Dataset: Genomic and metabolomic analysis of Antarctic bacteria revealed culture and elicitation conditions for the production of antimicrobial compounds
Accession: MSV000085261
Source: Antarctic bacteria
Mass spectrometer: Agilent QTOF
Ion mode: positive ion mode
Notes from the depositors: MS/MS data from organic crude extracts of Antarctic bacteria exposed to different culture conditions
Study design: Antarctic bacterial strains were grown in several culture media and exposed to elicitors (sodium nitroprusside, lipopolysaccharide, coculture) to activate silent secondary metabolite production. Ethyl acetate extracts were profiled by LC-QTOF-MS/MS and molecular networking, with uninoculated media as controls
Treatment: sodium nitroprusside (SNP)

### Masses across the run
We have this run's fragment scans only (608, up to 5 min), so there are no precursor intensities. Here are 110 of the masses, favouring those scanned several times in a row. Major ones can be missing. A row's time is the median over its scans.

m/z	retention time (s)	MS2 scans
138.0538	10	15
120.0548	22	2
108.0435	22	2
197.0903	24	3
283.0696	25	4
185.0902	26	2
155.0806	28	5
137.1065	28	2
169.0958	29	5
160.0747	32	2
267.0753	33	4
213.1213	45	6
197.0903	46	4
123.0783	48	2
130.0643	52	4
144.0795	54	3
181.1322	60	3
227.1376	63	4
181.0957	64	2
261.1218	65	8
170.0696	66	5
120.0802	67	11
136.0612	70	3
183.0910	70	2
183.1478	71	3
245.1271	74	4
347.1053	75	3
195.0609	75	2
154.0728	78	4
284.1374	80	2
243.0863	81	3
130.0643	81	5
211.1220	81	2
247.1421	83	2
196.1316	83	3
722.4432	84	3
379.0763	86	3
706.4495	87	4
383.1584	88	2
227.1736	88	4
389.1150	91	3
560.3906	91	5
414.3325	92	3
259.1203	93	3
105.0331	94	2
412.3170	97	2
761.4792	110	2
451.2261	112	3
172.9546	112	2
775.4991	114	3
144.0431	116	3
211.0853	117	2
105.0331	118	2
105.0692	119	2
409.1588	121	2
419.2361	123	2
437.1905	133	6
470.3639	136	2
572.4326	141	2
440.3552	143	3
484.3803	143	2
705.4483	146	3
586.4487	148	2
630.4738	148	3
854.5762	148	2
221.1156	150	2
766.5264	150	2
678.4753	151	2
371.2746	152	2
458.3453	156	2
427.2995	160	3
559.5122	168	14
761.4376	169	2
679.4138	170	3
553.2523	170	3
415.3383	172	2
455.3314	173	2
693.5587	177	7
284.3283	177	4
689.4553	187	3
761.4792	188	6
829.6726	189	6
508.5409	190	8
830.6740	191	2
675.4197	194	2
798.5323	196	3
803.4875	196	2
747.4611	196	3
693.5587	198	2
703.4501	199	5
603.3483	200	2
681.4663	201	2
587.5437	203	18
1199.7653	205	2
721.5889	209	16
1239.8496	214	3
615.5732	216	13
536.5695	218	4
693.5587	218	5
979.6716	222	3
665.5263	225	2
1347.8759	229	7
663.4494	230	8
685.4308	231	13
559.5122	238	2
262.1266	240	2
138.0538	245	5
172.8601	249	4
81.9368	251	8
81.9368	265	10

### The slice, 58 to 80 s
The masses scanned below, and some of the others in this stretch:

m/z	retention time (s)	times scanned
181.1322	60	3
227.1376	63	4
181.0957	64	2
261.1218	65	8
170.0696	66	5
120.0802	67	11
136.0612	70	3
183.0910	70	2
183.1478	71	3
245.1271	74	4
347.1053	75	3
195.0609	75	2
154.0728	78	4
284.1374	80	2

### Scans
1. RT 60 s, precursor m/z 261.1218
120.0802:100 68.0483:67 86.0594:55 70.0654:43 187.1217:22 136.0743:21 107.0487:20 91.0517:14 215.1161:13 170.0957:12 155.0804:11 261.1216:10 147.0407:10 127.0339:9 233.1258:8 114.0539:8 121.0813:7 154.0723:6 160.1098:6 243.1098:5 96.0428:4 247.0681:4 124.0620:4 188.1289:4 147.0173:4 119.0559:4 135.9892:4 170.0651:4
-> Fragment formulas: 120.0802 C8H10N+, 68.0483 C4H6N+. C14H17N2O3+; most likely C14H16N2O3 as [M+H]+. No structure assigned. Confidence 0.89.
Candidates for C14H16N2O3 [M+H]+, with the chance of each:
  cyclo(Phe-4-Hyp), O=C1C(Cc2ccccc2)N=C(O)C2CC(O)CN12 0.25
  cyclo(-L-Phe-D-6-Hyp), O=C1C(Cc2ccccc2)N=C(O)C2(O)CCCN12 0.21
  3S-hydroxylcyclo(S-Pro-S-Phe), O=C1NC(Cc2ccccc2)C(=O)N2C(O)CCC12 0.15
  other 0.39

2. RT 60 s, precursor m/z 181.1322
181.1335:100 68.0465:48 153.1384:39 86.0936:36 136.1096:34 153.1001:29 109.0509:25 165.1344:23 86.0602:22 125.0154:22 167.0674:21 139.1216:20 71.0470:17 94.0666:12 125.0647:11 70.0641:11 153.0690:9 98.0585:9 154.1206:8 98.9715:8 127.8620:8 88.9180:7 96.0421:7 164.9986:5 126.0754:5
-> Composition C10H17N2O+; not identified further. A better scan would help confirm this.

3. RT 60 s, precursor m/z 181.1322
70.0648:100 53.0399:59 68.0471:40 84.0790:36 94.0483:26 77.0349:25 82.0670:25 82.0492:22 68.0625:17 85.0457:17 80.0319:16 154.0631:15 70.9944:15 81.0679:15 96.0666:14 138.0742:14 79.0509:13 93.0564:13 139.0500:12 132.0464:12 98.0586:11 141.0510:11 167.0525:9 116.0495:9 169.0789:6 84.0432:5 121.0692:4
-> Ion formula probably C10H17N2O+. Much of the strong signal is not assigned to this ion.

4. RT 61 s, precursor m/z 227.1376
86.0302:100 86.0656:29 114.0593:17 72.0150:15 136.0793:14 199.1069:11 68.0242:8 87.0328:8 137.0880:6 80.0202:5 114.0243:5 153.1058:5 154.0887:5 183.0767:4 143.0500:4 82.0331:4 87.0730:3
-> Ion formula probably C11H19N2O3+. A better scan would help confirm this. Much of the strong signal is not assigned to this ion.

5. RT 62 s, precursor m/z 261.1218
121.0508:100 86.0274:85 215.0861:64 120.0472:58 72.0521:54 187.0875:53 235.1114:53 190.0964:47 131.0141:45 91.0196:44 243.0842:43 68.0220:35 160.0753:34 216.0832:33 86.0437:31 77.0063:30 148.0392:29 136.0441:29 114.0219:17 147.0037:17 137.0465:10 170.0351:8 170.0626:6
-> Fragment formulas: 187.0875 C11H11N2O+, 160.0753 C10H10NO+, 148.0392 C8H6NO2+. Ion formula probably C14H17N2O3+.

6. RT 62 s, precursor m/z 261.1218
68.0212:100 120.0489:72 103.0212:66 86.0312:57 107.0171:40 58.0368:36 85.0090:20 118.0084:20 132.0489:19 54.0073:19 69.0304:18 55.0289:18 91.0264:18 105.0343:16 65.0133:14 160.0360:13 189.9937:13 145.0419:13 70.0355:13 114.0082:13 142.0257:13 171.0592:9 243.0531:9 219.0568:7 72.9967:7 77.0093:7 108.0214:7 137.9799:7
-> Composition C14H17N2O3+; not identified further. A better scan would help confirm this. Much of the strong signal is not assigned to this ion.

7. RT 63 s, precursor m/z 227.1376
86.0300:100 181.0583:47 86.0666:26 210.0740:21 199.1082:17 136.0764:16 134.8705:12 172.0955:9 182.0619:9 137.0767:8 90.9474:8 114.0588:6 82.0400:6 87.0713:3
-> Ion formula probably C11H19N2O3+. A better scan would help confirm this.

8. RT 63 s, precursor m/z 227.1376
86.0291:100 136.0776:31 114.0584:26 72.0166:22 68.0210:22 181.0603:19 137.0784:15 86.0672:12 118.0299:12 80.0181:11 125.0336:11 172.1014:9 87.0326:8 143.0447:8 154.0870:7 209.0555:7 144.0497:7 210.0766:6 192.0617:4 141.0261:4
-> Ion formula probably C11H19N2O3+. A better scan would help confirm this. Much of the strong signal is not assigned to this ion.

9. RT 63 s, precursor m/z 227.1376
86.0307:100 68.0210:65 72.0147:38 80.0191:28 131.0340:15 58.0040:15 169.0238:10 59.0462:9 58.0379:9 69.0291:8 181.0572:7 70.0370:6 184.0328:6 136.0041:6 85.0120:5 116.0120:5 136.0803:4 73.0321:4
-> Ion formula probably C11H19N2O3+. A better scan would help confirm this. Much of the strong signal is not assigned to this ion.

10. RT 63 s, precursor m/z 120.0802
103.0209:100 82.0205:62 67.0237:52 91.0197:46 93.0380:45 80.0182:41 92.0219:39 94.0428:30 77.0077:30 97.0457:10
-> Ion formula probably C8H10N+. A better scan would help confirm this.

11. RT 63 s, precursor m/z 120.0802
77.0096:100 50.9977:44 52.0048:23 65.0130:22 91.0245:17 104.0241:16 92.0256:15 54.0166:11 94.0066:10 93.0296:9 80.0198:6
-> Ion formula probably C8H10N+. A better scan would help confirm this. Much of the strong signal is not assigned to this ion.

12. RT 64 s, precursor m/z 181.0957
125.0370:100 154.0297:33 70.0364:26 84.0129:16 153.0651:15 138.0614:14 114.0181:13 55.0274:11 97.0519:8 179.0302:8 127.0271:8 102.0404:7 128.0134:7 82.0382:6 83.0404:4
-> Composition C9H13N2O2+; not identified further. A better scan would help confirm this. Much of the strong signal is not assigned to this ion.

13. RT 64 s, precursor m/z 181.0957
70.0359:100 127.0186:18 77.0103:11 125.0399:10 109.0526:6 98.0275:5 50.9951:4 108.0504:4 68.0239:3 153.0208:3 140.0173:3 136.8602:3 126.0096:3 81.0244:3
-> Composition C9H13N2O2+; not identified further. A better scan would help confirm this. Much of the strong signal is not assigned to this ion.

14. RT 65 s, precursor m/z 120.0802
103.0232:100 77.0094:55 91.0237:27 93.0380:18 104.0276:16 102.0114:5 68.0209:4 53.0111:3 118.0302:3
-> Ion formula probably C8H10N+. Much of the strong signal is not assigned to this ion.

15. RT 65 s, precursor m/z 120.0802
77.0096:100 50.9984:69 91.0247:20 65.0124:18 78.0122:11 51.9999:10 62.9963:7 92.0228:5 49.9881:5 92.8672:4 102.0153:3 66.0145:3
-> Ion formula probably C8H10N+. A better scan would help confirm this. Much of the strong signal is not assigned to this ion.

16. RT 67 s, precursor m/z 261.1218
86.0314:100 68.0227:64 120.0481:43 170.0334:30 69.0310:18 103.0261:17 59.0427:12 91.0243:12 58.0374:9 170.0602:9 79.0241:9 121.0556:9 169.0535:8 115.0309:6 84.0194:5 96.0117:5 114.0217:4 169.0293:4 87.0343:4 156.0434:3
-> Composition C14H17N2O3+; not identified further. A better scan would help confirm this. Much of the strong signal is not assigned to this ion.

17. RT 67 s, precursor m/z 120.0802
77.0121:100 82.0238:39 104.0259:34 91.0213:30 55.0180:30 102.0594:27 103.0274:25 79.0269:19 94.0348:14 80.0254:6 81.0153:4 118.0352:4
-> Ion formula probably C8H10N+. A better scan would help confirm this.

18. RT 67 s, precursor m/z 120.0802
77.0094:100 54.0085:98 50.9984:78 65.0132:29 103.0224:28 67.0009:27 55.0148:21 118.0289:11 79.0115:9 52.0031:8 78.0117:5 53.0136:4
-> Ion formula probably C8H10N+. A better scan would help confirm this. Much of the strong signal is not assigned to this ion.

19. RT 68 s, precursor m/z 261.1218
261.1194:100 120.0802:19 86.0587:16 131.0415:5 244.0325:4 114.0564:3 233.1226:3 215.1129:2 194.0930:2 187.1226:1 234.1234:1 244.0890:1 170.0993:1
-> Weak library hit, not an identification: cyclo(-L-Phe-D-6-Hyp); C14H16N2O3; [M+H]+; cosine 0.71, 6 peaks. Formula candidates: C14H17N2O3+ 0.87. If right, neutral C14H16N2O3, [M+H]+. Small ions: 86.0587 C4H8NO+.

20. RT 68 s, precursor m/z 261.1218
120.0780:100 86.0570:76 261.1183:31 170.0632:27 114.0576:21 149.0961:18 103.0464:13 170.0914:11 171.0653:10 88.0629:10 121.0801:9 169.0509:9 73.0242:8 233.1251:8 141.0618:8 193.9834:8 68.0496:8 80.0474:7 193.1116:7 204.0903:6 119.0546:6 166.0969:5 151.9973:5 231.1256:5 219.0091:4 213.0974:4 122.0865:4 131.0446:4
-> Composition C14H17N2O3+; not identified further. A better scan would help confirm this.

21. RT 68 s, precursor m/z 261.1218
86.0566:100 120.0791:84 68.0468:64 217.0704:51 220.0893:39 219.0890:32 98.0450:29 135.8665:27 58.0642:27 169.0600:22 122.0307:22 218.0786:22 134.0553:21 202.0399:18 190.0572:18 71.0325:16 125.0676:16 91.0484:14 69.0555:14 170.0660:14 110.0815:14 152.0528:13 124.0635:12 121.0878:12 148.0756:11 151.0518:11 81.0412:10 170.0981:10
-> C14H17N2O3+; most likely C14H16N2O3 as [M+H]+. No structure assigned.

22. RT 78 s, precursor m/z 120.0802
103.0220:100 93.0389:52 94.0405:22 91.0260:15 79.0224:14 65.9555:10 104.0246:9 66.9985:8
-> Ion formula probably C8H10N+. Possibly formed in the source.

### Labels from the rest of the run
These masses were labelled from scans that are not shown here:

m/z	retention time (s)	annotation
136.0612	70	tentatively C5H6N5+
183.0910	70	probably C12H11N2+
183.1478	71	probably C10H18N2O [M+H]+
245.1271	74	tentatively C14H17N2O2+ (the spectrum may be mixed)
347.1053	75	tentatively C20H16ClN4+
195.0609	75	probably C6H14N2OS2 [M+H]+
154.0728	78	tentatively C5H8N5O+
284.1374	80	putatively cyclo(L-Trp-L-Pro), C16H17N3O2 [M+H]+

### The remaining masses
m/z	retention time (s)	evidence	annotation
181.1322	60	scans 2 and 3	probably C10H17N2O+
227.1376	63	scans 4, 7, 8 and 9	tentatively C11H19N2O3+ (the spectrum may be mixed)
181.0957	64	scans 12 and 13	probably C9H13N2O2+ (the spectrum may be mixed)
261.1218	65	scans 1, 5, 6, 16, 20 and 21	probably C14H16N2O3 [M+H]+
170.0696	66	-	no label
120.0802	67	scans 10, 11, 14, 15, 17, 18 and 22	tentatively C8H10N+